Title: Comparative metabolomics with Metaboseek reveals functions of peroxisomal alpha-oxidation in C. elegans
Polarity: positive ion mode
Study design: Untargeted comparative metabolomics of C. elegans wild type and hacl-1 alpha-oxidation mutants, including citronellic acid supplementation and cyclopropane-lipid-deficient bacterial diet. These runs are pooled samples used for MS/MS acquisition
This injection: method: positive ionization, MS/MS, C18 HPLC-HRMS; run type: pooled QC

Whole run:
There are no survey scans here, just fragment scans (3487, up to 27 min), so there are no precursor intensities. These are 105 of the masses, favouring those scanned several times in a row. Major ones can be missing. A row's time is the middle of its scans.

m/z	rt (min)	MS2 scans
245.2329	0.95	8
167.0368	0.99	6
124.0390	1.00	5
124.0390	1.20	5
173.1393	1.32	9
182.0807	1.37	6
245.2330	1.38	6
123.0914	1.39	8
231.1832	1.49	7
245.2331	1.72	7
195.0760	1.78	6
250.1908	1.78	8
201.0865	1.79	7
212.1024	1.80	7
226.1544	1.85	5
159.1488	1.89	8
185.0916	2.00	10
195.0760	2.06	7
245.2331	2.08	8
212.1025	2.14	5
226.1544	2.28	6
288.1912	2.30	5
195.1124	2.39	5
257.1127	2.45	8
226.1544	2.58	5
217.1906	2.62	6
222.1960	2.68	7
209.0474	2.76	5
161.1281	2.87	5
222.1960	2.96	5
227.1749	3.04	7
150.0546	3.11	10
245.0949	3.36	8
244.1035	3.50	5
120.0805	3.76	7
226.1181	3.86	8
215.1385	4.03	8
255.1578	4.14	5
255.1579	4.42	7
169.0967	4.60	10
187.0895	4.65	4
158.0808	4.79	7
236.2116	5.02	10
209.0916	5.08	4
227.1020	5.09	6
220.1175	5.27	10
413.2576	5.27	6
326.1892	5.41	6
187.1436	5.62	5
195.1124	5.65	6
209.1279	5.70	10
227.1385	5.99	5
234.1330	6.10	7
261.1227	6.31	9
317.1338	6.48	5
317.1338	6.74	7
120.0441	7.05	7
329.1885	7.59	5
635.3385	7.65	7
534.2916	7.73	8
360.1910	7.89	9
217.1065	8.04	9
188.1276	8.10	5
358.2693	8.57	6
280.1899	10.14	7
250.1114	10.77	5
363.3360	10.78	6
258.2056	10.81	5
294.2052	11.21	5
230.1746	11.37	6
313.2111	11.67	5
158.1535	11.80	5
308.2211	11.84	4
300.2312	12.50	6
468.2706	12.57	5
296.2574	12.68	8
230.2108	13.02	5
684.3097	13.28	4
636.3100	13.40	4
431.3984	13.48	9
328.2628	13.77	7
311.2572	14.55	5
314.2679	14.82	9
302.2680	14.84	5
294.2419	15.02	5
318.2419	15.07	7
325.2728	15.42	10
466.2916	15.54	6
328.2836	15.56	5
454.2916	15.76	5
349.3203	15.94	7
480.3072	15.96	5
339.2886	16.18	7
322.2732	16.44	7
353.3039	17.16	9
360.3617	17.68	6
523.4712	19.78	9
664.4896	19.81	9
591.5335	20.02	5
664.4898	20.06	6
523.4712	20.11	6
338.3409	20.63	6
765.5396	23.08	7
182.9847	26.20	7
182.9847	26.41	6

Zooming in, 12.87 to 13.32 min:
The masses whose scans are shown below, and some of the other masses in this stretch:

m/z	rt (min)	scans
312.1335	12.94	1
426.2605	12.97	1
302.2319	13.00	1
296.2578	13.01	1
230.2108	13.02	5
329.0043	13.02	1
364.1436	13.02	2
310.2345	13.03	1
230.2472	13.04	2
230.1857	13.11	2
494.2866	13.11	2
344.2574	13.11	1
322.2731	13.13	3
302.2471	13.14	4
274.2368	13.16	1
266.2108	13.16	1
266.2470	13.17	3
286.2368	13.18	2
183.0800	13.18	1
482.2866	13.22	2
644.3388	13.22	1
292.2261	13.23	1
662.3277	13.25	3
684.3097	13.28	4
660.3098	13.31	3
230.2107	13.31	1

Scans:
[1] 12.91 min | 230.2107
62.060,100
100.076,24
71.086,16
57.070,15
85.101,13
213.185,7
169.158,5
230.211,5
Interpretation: [M+H]+ of C13H27NO2; a weak lead is N-(2-hydroxyethyl)undecanamide, CCCCCCCCCCC(=O)NCCO or something close to it. (p = 0.63).
Assigned peaks: 57.070 C4H9+; 62.060 C2H8NO+; 71.086 C5H11+; 85.101 C6H13+; 100.076 C5H10NO+; 169.158 C11H21O+ (C2H7NO lost); 213.185 C13H25O2+ (NH3 lost); 230.211 precursor

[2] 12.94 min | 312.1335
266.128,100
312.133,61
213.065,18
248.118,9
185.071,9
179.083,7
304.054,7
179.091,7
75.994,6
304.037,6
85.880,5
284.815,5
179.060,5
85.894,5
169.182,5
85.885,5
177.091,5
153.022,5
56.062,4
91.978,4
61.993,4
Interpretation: C17H18N3O3+; most likely C17H17N3O3 as [M+H]+. No structure assigned. (p = 0.94).
Ranked candidates for C17H17N3O3 [M+H]+: CC(C)C(NC(=O)c1cc2c(cn1)[nH]c1ccccc12)C(=O)O 31%; CC(C)C(NC(=O)c1nccc2c1[nH]c1ccccc12)C(=O)O (in silico) 9%; not listed 60%
Assigned peaks: 177.091 C11H13O2+; 179.060 C12H7N2+; 185.071 C11H9N2O+; 213.065 C12H9N2O2+ (C5H9NO lost); 248.118 C16H14N3+ (CH2O2 + H2O lost); 266.128 C16H16N3O+ (CH2O2 lost); 312.133 precursor

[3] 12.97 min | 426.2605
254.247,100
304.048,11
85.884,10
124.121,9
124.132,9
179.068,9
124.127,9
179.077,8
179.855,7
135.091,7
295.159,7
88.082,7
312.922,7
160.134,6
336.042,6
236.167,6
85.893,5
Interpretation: Tentative composition C19H41NO7P+. (p = 0.61).
Ranked candidates for C19H40NO7P [M+H]+: GP-NAE 14:0, CCCCCCCCCCCCCC(=O)NCCOP(=O)(O)OCC(O)CO 34%; not listed 66%
Assigned peaks: 254.247 C16H32NO+

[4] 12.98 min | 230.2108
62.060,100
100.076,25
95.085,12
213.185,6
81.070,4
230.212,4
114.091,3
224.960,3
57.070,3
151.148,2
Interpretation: [M+H]+ of C13H27NO2; a weak lead is N-(2-hydroxyethyl)undecanamide, CCCCCCCCCCC(=O)NCCO or something close to it. (p = 0.63).
Assigned peaks: 62.060 C2H8NO+; 81.070 C6H9+; 95.085 C7H11+; 100.076 C5H10NO+; 213.185 C13H25O2+ (NH3 lost); 230.212 precursor

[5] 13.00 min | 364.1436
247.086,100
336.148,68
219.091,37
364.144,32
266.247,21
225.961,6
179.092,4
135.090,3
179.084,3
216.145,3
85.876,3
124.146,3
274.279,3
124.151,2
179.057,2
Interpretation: C24H18N3O+; most likely C24H17N3O as [M+H]+. No structure assigned. (p = 0.86).
Ranked candidates for C24H17N3O [M+H]+: 3,3-bis(1H-indol-2-yl)-1H-indol-2-one, O=C1Nc2ccccc2C1(c1cc2ccccc2[nH]1)c1cc2ccccc2[nH]1 13%; Trisindoline, O=C1Nc2ccccc2C1(c1c[nH]c2ccccc12)c1c[nH]c2ccccc12 13%; O=C1c2ccccc2NC1(c1c[nH]c2ccccc12)c1c[nH]c2ccccc12 4%; not listed 70%
Assigned peaks: 219.091 C15H11N2+; 247.086 C16H11N2O+; 336.148 C23H18N3+ (CO lost); 364.144 precursor

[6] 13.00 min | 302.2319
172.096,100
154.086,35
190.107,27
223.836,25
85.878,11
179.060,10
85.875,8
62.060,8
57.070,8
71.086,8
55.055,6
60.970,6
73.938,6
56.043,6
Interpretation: C16H32NO4+; most likely C16H31NO4 as [M+H]+. No structure assigned. (p = 0.82).
Assigned peaks: 55.055 C4H7+; 57.070 C4H9+; 62.060 C2H8NO+; 71.086 C5H11+; 154.086 C8H12NO2+; 172.096 C8H14NO3+; 190.107 C8H16NO4+

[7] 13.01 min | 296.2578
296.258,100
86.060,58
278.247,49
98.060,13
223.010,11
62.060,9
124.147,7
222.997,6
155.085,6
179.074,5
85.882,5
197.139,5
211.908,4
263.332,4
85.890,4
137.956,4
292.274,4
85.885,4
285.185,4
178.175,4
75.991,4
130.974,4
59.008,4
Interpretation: Mass differences fit H2O to 278.247. Formula candidates: C18H34NO2+, score 0.90. If right, neutral C18H33NO2, [M+H]+. Assuming C18H34NO2+: fragments: 278.247 C18H32NO+, 98.060 C5H8NO+, 86.060 C4H8NO+, 62.060 C2H8NO+. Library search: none.

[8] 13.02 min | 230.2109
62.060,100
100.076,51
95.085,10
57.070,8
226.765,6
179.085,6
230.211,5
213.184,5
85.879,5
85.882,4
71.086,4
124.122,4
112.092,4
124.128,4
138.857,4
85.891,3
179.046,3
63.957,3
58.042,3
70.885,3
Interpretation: [M+H]+ of C13H27NO2; a weak lead is N-(2-hydroxyethyl)undecanamide, CCCCCCCCCCC(=O)NCCO or something close to it. (p = 0.62).
Assigned peaks: 57.070 C4H9+; 62.060 C2H8NO+; 71.086 C5H11+; 95.085 C7H11+; 100.076 C5H10NO+; 213.184 C13H25O2+ (NH3 lost); 230.211 precursor

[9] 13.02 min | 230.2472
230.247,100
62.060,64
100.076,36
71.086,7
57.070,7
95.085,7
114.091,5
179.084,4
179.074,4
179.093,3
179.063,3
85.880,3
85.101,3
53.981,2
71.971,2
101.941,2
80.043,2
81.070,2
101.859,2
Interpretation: C14H32NO+; most likely C14H31NO as [M+H]+. No structure assigned. (p = 0.95).
Assigned peaks: 57.070 C4H9+; 62.060 C2H8NO+; 71.086 C5H11+; 95.085 C7H11+; 230.247 precursor

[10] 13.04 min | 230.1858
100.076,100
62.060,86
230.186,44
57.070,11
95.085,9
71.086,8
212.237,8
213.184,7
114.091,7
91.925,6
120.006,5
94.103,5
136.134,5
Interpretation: Tentative composition C11H24N3O2+. (p = 0.61).
Assigned peaks: 57.070 C4H9+; 62.060 C2H8NO+; 71.086 C5H11+; 95.085 C7H11+; 100.076 C5H10NO+; 114.091 C6H12NO+; 230.186 precursor

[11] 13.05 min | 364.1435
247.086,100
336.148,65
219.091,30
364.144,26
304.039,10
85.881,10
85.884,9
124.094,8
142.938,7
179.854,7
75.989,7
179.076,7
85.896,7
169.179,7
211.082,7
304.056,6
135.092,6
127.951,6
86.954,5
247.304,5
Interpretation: Mass differences fit CO to 336.148. Small ions: 135.092 C8H11N2+. Formula candidates: C24H18N3O+, score 0.09. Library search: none.

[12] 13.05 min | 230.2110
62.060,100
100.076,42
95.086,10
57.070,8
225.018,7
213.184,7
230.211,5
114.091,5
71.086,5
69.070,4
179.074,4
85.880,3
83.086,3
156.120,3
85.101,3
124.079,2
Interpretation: [M+H]+ of C13H27NO2; a weak lead is N-(2-hydroxyethyl)undecanamide, CCCCCCCCCCC(=O)NCCO or something close to it. (p = 0.64).
Assigned peaks: 57.070 C4H9+; 62.060 C2H8NO+; 71.086 C5H11+; 95.086 C7H11+; 100.076 C5H10NO+; 114.091 C6H12NO+; 213.184 C13H25O2+ (NH3 lost); 230.211 precursor

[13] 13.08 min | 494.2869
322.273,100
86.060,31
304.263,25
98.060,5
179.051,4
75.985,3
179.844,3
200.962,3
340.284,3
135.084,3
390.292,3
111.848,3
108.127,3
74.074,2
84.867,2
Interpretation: Small ions: 98.060 C5H8NO+, 86.060 C4H8NO+. No confident formula. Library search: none.

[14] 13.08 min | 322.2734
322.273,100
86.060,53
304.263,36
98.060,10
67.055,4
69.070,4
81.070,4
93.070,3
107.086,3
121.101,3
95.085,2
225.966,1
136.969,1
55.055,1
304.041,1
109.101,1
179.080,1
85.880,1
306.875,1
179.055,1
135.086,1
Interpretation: Ion formula C20H36NO2+; adduct and structure open. (p = 1.00).
Assigned peaks: 67.055 C5H7+; 69.070 C5H9+; 81.070 C6H9+; 86.060 C4H8NO+; 93.070 C7H9+; 95.085 C7H11+; 98.060 C5H8NO+; 107.086 C8H11+; 121.101 C9H13+; 304.263 C20H34NO+ (H2O lost); 322.273 precursor

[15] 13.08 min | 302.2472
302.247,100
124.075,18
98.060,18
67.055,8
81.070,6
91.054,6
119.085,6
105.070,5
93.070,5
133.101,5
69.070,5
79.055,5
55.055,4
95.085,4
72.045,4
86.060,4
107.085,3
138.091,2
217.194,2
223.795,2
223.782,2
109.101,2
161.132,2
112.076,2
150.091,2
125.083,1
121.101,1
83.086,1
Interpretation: Ion formula C20H32NO+; adduct and structure open. (p = 0.98).
Assigned peaks: 55.055 C4H7+; 67.055 C5H7+; 69.070 C5H9+; 72.045 C3H6NO+; 79.055 C6H7+; 81.070 C6H9+; 83.086 C6H11+; 86.060 C4H8NO+; 91.054 C7H7+; 93.070 C7H9+; 95.085 C7H11+; 98.060 C5H8NO+; 105.070 C8H9+; 107.085 C8H11+; 109.101 C8H13+; 112.076 C6H10NO+; 119.085 C9H11+; 121.101 C9H13+; 124.075 C7H10NO+; 133.101 C10H13+; 138.091 C8H12NO+; 150.091 C9H12NO+; 161.132 C12H17+; 217.194 C16H25+ (C4H7NO lost); 302.247 precursor

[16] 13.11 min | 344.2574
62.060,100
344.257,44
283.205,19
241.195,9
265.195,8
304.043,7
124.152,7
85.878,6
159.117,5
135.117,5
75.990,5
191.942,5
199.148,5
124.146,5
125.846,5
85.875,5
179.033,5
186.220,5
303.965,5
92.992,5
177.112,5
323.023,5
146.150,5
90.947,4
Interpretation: [M+H]+ of NAE 20:6, C22H33NO2 (rule-based lipid annotation).
Assigned peaks: 62.060 C2H8NO+; 135.117 C10H15+; 159.117 C12H15+; 199.148 C15H19+; 241.195 C18H25+; 265.195 C20H25+; 283.205 C20H27O+ (C2H7NO lost); 344.257 precursor

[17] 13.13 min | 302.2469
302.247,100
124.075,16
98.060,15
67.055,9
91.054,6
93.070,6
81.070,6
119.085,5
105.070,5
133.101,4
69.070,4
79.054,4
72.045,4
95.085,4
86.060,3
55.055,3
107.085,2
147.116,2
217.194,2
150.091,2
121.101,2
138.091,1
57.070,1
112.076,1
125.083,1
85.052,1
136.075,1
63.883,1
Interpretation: Ion formula C20H32NO+; adduct and structure open. (p = 0.98).
Assigned peaks: 55.055 C4H7+; 57.070 C4H9+; 67.055 C5H7+; 69.070 C5H9+; 72.045 C3H6NO+; 79.054 C6H7+; 81.070 C6H9+; 86.060 C4H8NO+; 91.054 C7H7+; 93.070 C7H9+; 95.085 C7H11+; 98.060 C5H8NO+; 105.070 C8H9+; 107.085 C8H11+; 112.076 C6H10NO+; 119.085 C9H11+; 121.101 C9H13+; 124.075 C7H10NO+; 133.101 C10H13+; 136.075 C8H10NO+; 138.091 C8H12NO+; 147.116 C11H15+; 150.091 C9H12NO+; 217.194 C16H25+ (C4H7NO lost); 302.247 precursor

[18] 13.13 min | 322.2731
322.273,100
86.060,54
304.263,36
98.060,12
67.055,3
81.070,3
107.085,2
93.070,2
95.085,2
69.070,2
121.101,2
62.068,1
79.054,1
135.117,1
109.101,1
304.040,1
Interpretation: Ion formula C20H36NO2+; adduct and structure open. (p = 1.00).
Assigned peaks: 67.055 C5H7+; 81.070 C6H9+; 86.060 C4H8NO+; 93.070 C7H9+; 98.060 C5H8NO+; 107.085 C8H11+; 304.263 C20H34NO+ (H2O lost); 322.273 precursor

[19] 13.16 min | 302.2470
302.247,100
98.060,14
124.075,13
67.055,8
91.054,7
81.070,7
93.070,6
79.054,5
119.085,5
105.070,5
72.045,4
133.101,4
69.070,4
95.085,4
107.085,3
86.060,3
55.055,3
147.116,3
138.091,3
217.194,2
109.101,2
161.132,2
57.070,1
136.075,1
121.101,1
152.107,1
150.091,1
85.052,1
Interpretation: Ion formula C20H32NO+; adduct and structure open. (p = 0.98).
Assigned peaks: 55.055 C4H7+; 57.070 C4H9+; 67.055 C5H7+; 69.070 C5H9+; 72.045 C3H6NO+; 79.054 C6H7+; 81.070 C6H9+; 86.060 C4H8NO+; 91.054 C7H7+; 93.070 C7H9+; 95.085 C7H11+; 98.060 C5H8NO+; 105.070 C8H9+; 107.085 C8H11+; 109.101 C8H13+; 119.085 C9H11+; 121.101 C9H13+; 124.075 C7H10NO+; 133.101 C10H13+; 136.075 C8H10NO+; 138.091 C8H12NO+; 147.116 C11H15+; 150.091 C9H12NO+; 152.107 C9H14NO+; 161.132 C12H17+; 217.194 C16H25+ (C4H7NO lost); 302.247 precursor

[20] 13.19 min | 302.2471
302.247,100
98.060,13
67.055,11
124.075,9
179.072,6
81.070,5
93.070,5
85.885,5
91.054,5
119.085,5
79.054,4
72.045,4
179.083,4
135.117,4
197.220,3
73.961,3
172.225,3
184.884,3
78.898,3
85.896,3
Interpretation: Ion formula C20H32NO+; adduct and structure open. (p = 0.93).
Ranked candidates for C20H31NO [M+H]+: CON=C1CCC2(C)C(CCC3C4CC=CC4(C)CCC32)C1 30%; not listed 70%
Assigned peaks: 67.055 C5H7+; 72.045 C3H6NO+; 79.054 C6H7+; 81.070 C6H9+; 91.054 C7H7+; 93.070 C7H9+; 98.060 C5H8NO+; 119.085 C9H11+; 124.075 C7H10NO+; 135.117 C10H15+; 302.247 precursor

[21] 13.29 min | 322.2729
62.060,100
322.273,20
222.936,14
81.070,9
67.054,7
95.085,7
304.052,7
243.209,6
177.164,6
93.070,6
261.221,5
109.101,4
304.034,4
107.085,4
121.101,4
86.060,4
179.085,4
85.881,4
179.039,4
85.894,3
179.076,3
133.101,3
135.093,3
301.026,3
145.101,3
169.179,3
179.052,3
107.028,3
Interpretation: Level 3: NAE 18:3 | C20H35NO2 | [M+H]+. Double-bond position and branching are not determined.
Assigned peaks: 62.060 C2H8NO+; 67.054 C5H7+; 81.070 C6H9+; 93.070 C7H9+; 95.085 C7H11+; 107.085 C8H11+; 109.101 C8H13+; 177.164 C13H21+; 243.209 C18H27+; 261.221 C18H29O+ (C2H7NO lost); 322.273 precursor

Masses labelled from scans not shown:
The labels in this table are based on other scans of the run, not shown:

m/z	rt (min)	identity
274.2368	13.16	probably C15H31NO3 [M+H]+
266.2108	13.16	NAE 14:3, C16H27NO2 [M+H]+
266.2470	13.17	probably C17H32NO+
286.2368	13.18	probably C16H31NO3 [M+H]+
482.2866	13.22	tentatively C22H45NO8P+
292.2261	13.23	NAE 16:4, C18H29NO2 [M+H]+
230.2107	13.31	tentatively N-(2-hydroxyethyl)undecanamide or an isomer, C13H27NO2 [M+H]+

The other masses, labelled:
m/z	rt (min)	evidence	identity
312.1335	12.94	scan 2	probably C17H17N3O3 [M+H]+
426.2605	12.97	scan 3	tentatively C19H41NO7P+
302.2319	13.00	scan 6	probably C16H31NO4 [M+H]+
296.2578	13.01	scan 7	no label
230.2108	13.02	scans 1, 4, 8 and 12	tentatively N-(2-hydroxyethyl)undecanamide or an isomer, C13H27NO2 [M+H]+
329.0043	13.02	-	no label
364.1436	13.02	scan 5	probably C24H17N3O [M+H]+
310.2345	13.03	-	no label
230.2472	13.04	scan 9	probably C14H31NO [M+H]+
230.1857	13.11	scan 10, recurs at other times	tentatively C11H24N3O2+ (perhaps background, or a peak's tail)
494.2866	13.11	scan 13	no label
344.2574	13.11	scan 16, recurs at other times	NAE 20:6, C22H33NO2 [M+H]+ (perhaps background, or a peak's tail)
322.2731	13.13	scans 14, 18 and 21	NAE 18:3, C20H35NO2 [M+H]+
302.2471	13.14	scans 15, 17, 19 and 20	C20H32NO+
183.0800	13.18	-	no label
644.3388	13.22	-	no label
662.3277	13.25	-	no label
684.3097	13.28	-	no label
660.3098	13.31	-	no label